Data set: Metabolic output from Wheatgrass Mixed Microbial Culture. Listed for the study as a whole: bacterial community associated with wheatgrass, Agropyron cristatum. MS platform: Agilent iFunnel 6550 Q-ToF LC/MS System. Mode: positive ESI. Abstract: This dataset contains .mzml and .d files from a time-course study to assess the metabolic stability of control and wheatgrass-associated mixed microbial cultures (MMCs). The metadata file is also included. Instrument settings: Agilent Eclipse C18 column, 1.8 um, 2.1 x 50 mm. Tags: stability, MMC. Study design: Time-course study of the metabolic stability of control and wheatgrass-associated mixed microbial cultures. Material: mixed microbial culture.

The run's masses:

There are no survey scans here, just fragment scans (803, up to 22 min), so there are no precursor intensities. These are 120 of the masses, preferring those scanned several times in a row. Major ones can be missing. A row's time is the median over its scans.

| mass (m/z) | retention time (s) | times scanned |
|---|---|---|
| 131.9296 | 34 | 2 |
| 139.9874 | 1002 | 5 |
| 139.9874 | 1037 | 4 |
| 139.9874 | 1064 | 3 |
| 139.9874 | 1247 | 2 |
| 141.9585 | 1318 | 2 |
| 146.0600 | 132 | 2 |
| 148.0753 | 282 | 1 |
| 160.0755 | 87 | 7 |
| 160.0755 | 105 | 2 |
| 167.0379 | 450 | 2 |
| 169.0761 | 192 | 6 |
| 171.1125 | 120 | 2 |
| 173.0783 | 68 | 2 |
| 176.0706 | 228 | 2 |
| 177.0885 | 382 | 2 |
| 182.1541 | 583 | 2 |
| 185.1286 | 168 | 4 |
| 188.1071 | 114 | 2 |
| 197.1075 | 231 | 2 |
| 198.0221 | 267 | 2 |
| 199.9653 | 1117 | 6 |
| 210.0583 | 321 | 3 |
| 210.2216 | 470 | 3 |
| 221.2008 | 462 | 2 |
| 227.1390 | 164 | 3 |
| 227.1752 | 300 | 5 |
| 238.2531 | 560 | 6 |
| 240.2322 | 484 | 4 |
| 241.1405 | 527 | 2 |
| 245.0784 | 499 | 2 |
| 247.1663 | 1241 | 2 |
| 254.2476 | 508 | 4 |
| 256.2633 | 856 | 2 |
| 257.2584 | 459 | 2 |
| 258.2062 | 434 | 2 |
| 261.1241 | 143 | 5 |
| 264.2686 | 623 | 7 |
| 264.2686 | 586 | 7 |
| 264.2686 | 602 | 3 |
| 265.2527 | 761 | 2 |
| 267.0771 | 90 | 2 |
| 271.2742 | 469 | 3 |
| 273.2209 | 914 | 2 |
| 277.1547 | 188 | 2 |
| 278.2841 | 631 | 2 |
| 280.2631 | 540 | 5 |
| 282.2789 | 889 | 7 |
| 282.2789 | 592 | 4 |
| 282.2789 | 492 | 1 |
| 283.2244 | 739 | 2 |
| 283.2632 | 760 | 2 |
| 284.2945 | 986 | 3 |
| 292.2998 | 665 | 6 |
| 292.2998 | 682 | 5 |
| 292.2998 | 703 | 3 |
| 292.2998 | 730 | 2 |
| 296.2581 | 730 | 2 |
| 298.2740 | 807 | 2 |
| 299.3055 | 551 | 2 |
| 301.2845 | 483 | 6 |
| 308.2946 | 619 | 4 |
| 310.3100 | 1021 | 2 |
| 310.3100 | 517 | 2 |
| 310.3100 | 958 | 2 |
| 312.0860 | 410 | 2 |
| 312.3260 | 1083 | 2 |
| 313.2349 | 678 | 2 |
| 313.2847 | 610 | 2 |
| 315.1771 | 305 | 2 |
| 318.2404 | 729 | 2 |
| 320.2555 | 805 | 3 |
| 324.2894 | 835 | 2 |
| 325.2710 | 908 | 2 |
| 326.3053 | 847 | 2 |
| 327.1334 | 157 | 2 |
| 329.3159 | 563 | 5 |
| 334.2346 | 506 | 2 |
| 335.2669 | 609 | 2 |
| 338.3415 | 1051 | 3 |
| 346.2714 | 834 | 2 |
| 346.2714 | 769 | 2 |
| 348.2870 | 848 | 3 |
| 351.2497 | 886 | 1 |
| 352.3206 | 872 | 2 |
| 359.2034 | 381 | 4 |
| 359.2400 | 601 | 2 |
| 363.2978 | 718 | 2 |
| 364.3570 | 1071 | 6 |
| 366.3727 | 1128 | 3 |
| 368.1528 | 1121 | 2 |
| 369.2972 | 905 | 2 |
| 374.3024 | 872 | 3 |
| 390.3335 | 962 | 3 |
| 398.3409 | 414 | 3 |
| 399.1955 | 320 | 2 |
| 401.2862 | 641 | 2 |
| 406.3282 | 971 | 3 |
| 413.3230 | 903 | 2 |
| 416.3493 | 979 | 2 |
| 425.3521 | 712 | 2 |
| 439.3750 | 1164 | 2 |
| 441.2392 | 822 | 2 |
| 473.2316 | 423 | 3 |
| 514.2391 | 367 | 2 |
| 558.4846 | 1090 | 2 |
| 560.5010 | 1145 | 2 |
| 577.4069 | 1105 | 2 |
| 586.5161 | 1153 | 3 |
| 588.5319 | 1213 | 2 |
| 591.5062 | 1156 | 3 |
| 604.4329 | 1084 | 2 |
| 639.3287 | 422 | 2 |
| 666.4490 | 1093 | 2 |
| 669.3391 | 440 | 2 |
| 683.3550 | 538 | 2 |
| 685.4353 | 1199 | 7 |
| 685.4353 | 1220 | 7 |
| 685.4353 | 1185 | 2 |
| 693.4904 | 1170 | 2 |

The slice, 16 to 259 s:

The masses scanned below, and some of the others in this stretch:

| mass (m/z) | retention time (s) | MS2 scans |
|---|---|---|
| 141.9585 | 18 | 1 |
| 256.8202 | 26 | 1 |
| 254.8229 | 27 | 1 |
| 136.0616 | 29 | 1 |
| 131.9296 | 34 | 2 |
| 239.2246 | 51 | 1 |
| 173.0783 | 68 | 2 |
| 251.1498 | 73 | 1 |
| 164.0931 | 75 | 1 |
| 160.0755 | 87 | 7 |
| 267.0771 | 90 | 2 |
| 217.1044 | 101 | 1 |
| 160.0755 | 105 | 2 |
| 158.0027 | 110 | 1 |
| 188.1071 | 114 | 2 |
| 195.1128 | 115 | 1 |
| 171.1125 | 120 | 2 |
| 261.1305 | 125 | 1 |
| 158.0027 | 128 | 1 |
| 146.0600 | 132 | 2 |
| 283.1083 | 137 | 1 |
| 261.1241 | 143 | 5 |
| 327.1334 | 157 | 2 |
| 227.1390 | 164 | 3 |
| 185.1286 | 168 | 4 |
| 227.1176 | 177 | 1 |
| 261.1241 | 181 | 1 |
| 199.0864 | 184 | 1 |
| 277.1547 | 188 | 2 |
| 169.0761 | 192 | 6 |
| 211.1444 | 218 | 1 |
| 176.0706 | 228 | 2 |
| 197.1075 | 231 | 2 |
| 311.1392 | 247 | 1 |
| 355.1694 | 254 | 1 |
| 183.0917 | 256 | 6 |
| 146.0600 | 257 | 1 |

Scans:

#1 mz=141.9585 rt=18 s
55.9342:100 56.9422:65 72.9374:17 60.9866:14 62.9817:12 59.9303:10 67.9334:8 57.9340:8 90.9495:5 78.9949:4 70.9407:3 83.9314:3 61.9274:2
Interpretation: Likely inorganic or metal-containing ion. (p = 0.80)

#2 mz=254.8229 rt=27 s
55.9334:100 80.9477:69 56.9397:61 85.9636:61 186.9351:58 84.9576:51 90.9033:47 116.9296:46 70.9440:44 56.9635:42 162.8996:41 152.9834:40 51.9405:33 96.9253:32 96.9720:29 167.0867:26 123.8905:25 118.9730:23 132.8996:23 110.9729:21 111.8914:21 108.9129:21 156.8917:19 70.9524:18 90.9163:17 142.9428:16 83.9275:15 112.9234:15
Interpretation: Likely inorganic or metal-containing ion. (p = 0.65)

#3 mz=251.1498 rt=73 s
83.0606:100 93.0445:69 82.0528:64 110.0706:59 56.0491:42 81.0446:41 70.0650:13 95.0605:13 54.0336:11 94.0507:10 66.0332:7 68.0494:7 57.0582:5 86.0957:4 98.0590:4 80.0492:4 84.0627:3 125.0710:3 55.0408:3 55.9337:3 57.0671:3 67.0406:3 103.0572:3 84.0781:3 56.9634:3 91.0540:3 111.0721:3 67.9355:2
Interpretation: Tentative composition C12H19N4O2+. (p = 0.51). Likely class: Carboxylic acids and derivatives.
Peak formulas, by exact mass:
54.0336 C3H4N+ (loss of C9H15N3O2)
56.0491 C3H6N+ (loss of C9H13N3O2)
66.0332 C4H4N+ (loss of C8H15N3O2)
68.0494 C4H6N+ (loss of C8H13N3O2)
70.0650 C4H8N+ (loss of C8H11N3O2)
81.0446 C4H5N2+ (loss of C8H14N2O2)
83.0606 C4H7N2+ (loss of C8H12N2O2)
93.0445 C5H5N2+ (loss of C7H14N2O2)
95.0605 C5H7N2+ (loss of C7H12N2O2)
110.0706 C5H8N3+ (loss of C7H11NO2)

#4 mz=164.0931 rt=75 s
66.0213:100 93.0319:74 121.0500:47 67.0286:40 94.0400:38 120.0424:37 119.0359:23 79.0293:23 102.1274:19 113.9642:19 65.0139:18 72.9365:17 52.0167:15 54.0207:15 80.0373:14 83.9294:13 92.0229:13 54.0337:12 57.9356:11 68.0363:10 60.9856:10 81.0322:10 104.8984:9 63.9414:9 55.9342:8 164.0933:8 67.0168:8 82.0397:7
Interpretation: Tentative: 6-dimethylaminopurine (C7H9N5, [M+H]+), CN(C)c1ncnc2[nH]cnc12, or a close isomer. Compound class: Organoheterocyclic compounds > Imidazopyrimidines.
Peak formulas, by exact mass:
65.0139 C3HN2+ (loss of C4H9N3)
66.0213 C3H2N2+•
67.0286 C3H3N2+ (loss of C4H7N3)
79.0293 C4H3N2+ (loss of C3H7N3)
80.0373 C4H4N2+•
82.0397 C3H4N3+ (loss of C4H6N2)
93.0319 C4H3N3+•
94.0400 C4H4N3+ (loss of C3H6N2)
119.0359 C5H3N4+ (loss of C2H7N)
120.0424 C5H4N4+•
121.0500 C5H5N4+ (loss of C2H5N)
164.0933 C7H10N5+ precursor

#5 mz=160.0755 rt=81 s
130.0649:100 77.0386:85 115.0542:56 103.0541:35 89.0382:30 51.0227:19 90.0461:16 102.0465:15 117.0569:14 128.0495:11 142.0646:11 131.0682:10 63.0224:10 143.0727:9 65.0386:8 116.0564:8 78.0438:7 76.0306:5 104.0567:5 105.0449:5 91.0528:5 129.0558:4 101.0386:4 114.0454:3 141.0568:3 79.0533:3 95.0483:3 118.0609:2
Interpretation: Ion C10H10NO+, likely [M+H]+ of C10H9NO; structure open. (p = 0.99).
Peak formulas, by exact mass:
51.0227 C4H3+ (loss of C6H7NO)
63.0224 C5H3+ (loss of C5H7NO)
65.0386 C5H5+ (loss of C5H5NO)
77.0386 C6H5+ (loss of C4H5NO)
89.0382 C7H5+ (loss of C3H5NO)
90.0461 C7H6+•
101.0386 C8H5+ (loss of C2H5NO)
102.0465 C8H6+•
103.0541 C8H7+ (loss of C2H3NO)
115.0542 C9H7+ (loss of CH3NO)
128.0495 C9H6N+ (loss of CH4O)
130.0649 C9H8N+ (loss of CH2O)
142.0646 C10H8N+ (loss of H2O)

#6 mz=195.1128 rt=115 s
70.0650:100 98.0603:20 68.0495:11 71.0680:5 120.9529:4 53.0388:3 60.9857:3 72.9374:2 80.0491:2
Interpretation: Tentatively O=C1C2CCCN2C(=O)C2CCCN12 or a related isomer (C10H14N2O2, [M+H]+). (p = 0.65).
Peak formulas, by exact mass:
68.0495 C4H6N+ (loss of C6H9NO2)
70.0650 C4H8N+ (loss of C6H7NO2)
98.0603 C5H8NO+ (loss of C5H7NO)

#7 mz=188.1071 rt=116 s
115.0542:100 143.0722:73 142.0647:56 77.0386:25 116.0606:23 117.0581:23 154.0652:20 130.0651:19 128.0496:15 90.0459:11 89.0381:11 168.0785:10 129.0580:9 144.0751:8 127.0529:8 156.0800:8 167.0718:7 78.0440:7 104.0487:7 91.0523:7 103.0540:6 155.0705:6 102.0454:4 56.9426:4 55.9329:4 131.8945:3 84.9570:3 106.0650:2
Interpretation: Ion C12H14NO+, likely [M+H]+ of C12H13NO; structure open. (p = 0.99).
Peak formulas, by exact mass:
77.0386 C6H5+ (loss of C6H9NO)
89.0381 C7H5+ (loss of C5H9NO)
90.0459 C7H6+•
103.0540 C8H7+ (loss of C4H7NO)
104.0487 C7H6N+ (loss of C5H8O)
115.0542 C9H7+ (loss of C3H7NO)
128.0496 C9H6N+ (loss of C3H8O)
130.0651 C9H8N+ (loss of C3H6O)
142.0647 C10H8N+ (loss of C2H6O)
143.0722 C10H9N+•
154.0652 C11H8N+
156.0800 C11H10N+ (loss of CH4O)
Ranked candidates for C12H13NO [M+H]+:
3-quinolin-4-ylpropan-1-ol, OCCCc1ccnc2ccccc12 0.43
something else 0.57

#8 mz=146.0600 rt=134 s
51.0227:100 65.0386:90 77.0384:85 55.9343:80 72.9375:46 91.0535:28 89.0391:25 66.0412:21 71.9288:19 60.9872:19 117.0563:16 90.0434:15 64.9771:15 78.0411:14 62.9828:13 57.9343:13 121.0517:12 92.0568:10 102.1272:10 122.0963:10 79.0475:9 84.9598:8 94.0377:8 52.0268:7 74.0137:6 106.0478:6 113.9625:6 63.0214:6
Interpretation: The ion is C9H8NO+. (p = 0.99).
Peak formulas, by exact mass:
51.0227 C4H3+ (loss of C5H5NO)
65.0386 C5H5+ (loss of C4H3NO)
77.0384 C6H5+ (loss of C3H3NO)
89.0391 C7H5+ (loss of C2H3NO)
91.0535 C7H7+ (loss of C2HNO)
117.0563 C8H7N+•
121.0517 C7H7NO+•

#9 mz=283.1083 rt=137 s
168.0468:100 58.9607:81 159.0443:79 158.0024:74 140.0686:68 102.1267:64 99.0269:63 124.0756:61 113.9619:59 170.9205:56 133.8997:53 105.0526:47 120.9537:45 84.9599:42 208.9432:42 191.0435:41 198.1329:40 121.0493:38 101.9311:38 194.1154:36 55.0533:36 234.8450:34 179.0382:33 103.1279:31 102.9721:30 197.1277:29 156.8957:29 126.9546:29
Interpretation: Low-mass fragments fit 124.0756 C7H10NO+. Formula: undetermined. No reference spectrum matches.

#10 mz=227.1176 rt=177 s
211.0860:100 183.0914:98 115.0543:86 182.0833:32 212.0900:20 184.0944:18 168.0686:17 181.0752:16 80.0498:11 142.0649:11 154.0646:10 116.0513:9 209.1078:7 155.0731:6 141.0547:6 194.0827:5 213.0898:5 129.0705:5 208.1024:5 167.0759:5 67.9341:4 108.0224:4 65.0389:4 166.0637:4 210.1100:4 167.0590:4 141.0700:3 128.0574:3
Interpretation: The ion is C14H15N2O+. (p = 1.00).
Peak formulas, by exact mass:
80.0498 C5H6N+ (loss of C9H9NO)
115.0543 C9H7+ (loss of C5H8N2O)
129.0705 C10H9+ (loss of C4H6N2O)
142.0649 C10H8N+ (loss of C4H7NO)
154.0646 C11H8N+ (loss of C3H7NO)
168.0686 C11H8N2+•
181.0752 C12H9N2+ (loss of C2H6O)
182.0833 C12H10N2+•
183.0914 C12H11N2+ (loss of C2H4O)
209.1078 C14H13N2+ (loss of H2O)
211.0860 C13H11N2O+ (loss of CH4)

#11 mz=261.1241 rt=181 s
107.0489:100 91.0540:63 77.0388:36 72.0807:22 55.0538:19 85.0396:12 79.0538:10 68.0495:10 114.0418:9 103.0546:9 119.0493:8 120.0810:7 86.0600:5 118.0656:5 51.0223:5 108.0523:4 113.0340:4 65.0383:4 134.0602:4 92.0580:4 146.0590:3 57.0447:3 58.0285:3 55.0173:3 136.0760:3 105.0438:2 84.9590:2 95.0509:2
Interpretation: Ion C14H17N2O3+, likely [M+H]+ of C14H16N2O3; structure open. (p = 0.98).
Peak formulas, by exact mass:
51.0223 C4H3+
55.0538 C4H7+
65.0383 C5H5+ (loss of C9H12N2O3)
68.0495 C4H6N+ (loss of C10H11NO3)
72.0807 C4H10N+ (loss of C10H7NO3)
77.0388 C6H5+ (loss of C8H12N2O3)
79.0538 C6H7+ (loss of C8H10N2O3)
85.0396 C3H5N2O+ (loss of C11H12O2)
86.0600 C4H8NO+ (loss of C10H9NO2)
91.0540 C7H7+ (loss of C7H10N2O3)
103.0546 C8H7+ (loss of C6H10N2O3)
107.0489 C7H7O+ (loss of C7H10N2O2)
113.0340 C4H5N2O2+ (loss of C10H12O)
118.0656 C8H8N+ (loss of C6H9NO3)
119.0493 C8H7O+ (loss of C6H10N2O2)
120.0810 C8H10N+ (loss of C6H7NO3)

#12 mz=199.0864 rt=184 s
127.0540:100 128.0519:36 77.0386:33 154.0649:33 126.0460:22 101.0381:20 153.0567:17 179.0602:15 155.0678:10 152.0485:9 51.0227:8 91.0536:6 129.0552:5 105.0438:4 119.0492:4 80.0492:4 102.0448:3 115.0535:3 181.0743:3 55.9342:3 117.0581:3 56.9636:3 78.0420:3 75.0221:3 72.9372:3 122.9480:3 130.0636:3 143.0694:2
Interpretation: Ion C12H11N2O+, likely [M+H]+ of C12H10N2O; structure open. (p = 0.99).
Peak formulas, by exact mass:
51.0227 C4H3+ (loss of C8H8N2O)
77.0386 C6H5+ (loss of C6H6N2O)
91.0536 C7H7+ (loss of C5H4N2O)
101.0381 C8H5+ (loss of C4H6N2O)
105.0438 C6H5N2+ (loss of C6H6O)
119.0492 C8H7O+ (loss of C4H4N2)
126.0460 C10H6+•
127.0540 C10H7+ (loss of C2H4N2O)
152.0485 C11H6N+ (loss of CH5NO)
153.0567 C11H7N+•
154.0649 C11H8N+ (loss of CH3NO)

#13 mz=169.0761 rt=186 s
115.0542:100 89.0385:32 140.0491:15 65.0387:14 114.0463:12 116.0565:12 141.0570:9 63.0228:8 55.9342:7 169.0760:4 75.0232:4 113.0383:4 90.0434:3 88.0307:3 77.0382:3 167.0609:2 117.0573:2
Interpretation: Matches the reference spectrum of Norharman. Formula C11H8N2, ion [M+H]+, structure c1ccc2c(c1)[nH]c1cnccc12. Isomers are not excluded.
Peak formulas, by exact mass:
63.0228 C5H3+ (loss of C6H6N2)
89.0385 C7H5+ (loss of C4H4N2)
114.0463 C9H6+•
115.0542 C9H7+ (loss of C2H2N2)
140.0491 C10H6N+ (loss of CH3N)
169.0760 C11H9N2+ precursor

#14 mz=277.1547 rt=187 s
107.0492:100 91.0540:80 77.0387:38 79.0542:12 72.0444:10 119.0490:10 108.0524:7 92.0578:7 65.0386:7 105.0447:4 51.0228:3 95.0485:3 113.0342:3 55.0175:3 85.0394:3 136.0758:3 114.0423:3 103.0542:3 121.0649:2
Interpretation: Level 3: C15H20N2O3 | [M+H]+ | Cyclo(Tyr-Leu) or isomer | CC(C)CC1NC(=O)C(Cc2ccc(O)cc2)NC1=O.
Peak formulas, by exact mass:
72.0444 C3H6NO+
77.0387 C6H5+
79.0542 C6H7+ (loss of C9H14N2O3)
85.0394 C3H5N2O+ (loss of C12H16O2)
91.0540 C7H7+ (loss of C8H14N2O3)
103.0542 C8H7+ (loss of C7H14N2O3)
107.0492 C7H7O+ (loss of C8H14N2O2)
113.0342 C4H5N2O2+ (loss of C11H16O)
119.0490 C8H7O+ (loss of C7H14N2O2)
121.0649 C8H9O+ (loss of C7H12N2O2)
136.0758 C8H10NO+ (loss of C7H11NO2)

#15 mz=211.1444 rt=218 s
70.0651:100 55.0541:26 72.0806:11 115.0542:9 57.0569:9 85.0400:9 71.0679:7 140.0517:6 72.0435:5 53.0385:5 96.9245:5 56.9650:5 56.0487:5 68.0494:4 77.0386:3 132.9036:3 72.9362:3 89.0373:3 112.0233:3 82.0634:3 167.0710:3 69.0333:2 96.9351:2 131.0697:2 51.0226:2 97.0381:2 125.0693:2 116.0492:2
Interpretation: Ion C11H19N2O2+, likely [M+H]+ of C11H18N2O2; structure open. (p = 0.80).
Peak formulas, by exact mass:
53.0385 C4H5+ (loss of C7H14N2O2)
55.0541 C4H7+ (loss of C7H12N2O2)
56.0487 C3H6N+ (loss of C8H13NO2)
70.0651 C4H8N+ (loss of C7H11NO2)
72.0435 C3H6NO+ (loss of C8H13NO)
72.0806 C4H10N+ (loss of C7H9NO2)
85.0400 C3H5N2O+ (loss of C8H14O)
115.0542 C9H7+

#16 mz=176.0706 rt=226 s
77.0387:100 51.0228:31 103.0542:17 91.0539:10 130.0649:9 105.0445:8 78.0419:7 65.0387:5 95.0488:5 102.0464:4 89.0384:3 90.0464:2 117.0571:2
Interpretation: The ion is C10H10NO2+. (p = 1.00). Likely class: Indoles and derivatives.
Peak formulas, by exact mass:
51.0228 C4H3+ (loss of C6H7NO2)
65.0387 C5H5+ (loss of C5H5NO2)
77.0387 C6H5+ (loss of C4H5NO2)
91.0539 C7H7+ (loss of C3H3NO2)
95.0488 C6H7O+ (loss of C4H3NO)
103.0542 C8H7+ (loss of C2H3NO2)
130.0649 C9H8N+ (loss of CH2O2)

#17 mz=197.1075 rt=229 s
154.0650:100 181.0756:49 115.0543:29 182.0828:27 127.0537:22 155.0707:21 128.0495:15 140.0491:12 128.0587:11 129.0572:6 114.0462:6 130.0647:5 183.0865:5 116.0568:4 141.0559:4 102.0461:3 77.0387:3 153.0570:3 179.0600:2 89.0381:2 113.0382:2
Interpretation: Ion C13H13N2+, likely [M+H]+ of C13H12N2; structure open. (p = 0.98).
Peak formulas, by exact mass:
115.0543 C9H7+ (loss of C4H6N2)
127.0537 C10H7+ (loss of C3H6N2)
128.0495 C9H6N+ (loss of C4H7N)
130.0647 C9H8N+ (loss of C4H5N)
140.0491 C10H6N+ (loss of C3H7N)
154.0650 C11H8N+ (loss of C2H5N)
181.0756 C12H9N2+ (loss of CH4)
182.0828 C12H10N2+•
Ranked candidates for C13H12N2 [M+H]+:
Ethylbeta-carboline, CCc1nccc2c1[nH]c1ccccc12 0.44
something else 0.56

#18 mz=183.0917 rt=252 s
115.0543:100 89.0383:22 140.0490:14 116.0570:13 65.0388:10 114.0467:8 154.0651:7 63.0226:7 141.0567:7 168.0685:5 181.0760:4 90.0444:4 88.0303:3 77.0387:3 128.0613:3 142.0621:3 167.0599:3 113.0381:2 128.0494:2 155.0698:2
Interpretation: Level 2: Harman | C12H10N2 | [M+H]+ | Cc1nccc2c1[nH]c1ccccc12.
Peak formulas, by exact mass:
63.0226 C5H3+ (loss of C7H8N2)
65.0388 C5H5+ (loss of C7H6N2)
89.0383 C7H5+ (loss of C5H6N2)
113.0381 C9H5+ (loss of C3H6N2)
115.0543 C9H7+ (loss of C3H4N2)
140.0490 C10H6N+ (loss of C2H5N)
154.0651 C11H8N+ (loss of CH3N)
167.0599 C11H7N2+ (loss of CH4)

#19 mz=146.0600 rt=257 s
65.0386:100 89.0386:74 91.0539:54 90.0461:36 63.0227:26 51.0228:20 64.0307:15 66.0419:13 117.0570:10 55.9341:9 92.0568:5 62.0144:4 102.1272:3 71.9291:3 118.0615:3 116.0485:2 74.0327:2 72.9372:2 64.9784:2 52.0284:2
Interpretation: The ion is C9H8NO+. (p = 1.00).
Peak formulas, by exact mass:
51.0228 C4H3+ (loss of C5H5NO)
63.0227 C5H3+ (loss of C4H5NO)
64.0307 C5H4+•
65.0386 C5H5+ (loss of C4H3NO)
89.0386 C7H5+ (loss of C2H3NO)
90.0461 C7H6+•
91.0539 C7H7+ (loss of C2HNO)

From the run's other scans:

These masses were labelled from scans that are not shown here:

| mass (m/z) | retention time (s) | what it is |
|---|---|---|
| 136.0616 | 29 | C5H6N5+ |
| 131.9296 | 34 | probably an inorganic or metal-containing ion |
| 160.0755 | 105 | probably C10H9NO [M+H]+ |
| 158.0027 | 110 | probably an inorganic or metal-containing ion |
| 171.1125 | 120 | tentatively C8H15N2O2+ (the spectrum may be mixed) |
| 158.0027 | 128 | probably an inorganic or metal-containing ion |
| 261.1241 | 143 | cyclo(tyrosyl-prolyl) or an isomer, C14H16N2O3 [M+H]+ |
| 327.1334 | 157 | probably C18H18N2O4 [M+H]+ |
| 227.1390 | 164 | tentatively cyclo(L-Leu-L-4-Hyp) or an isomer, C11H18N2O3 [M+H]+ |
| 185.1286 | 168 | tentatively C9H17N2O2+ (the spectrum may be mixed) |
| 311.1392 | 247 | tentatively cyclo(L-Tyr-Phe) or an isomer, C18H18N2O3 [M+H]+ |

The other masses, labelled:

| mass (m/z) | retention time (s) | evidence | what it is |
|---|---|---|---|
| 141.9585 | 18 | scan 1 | probably an inorganic or metal-containing ion |
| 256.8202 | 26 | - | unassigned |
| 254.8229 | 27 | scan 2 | probably an inorganic or metal-containing ion |
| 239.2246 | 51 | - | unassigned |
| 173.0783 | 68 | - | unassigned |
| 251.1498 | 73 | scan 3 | tentatively C12H19N4O2+ |
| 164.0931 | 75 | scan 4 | tentatively 6-dimethylaminopurine or an isomer, C7H9N5 [M+H]+ |
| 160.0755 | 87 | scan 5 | probably C10H9NO [M+H]+ |
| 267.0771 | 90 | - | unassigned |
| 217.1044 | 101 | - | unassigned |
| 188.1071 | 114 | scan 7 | probably C12H13NO [M+H]+ |
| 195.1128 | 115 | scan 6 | tentatively O=C1C2CCCN2C(=O)C2CCCN12 or an isomer, C10H14N2O2 [M+H]+ |
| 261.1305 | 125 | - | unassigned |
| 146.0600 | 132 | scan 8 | C9H8NO+ |
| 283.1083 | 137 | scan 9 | unassigned |
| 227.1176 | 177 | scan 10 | C14H15N2O+ |
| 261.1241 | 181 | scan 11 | probably C14H16N2O3 [M+H]+ |
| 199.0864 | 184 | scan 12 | probably C12H10N2O [M+H]+ |
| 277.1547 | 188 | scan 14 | tentatively Cyclo(Tyr-Leu) or an isomer, C15H20N2O3 [M+H]+ |
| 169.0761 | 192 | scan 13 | putatively Norharman, C11H8N2 [M+H]+ |
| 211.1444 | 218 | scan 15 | probably C11H18N2O2 [M+H]+ |
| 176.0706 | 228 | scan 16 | C10H10NO2+ |
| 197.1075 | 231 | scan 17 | probably C13H12N2 [M+H]+ |
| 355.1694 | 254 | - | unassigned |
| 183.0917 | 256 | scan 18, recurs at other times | putatively Harman, C12H10N2 [M+H]+ (perhaps background, or a peak's tail) |
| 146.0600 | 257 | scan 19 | C9H8NO+ |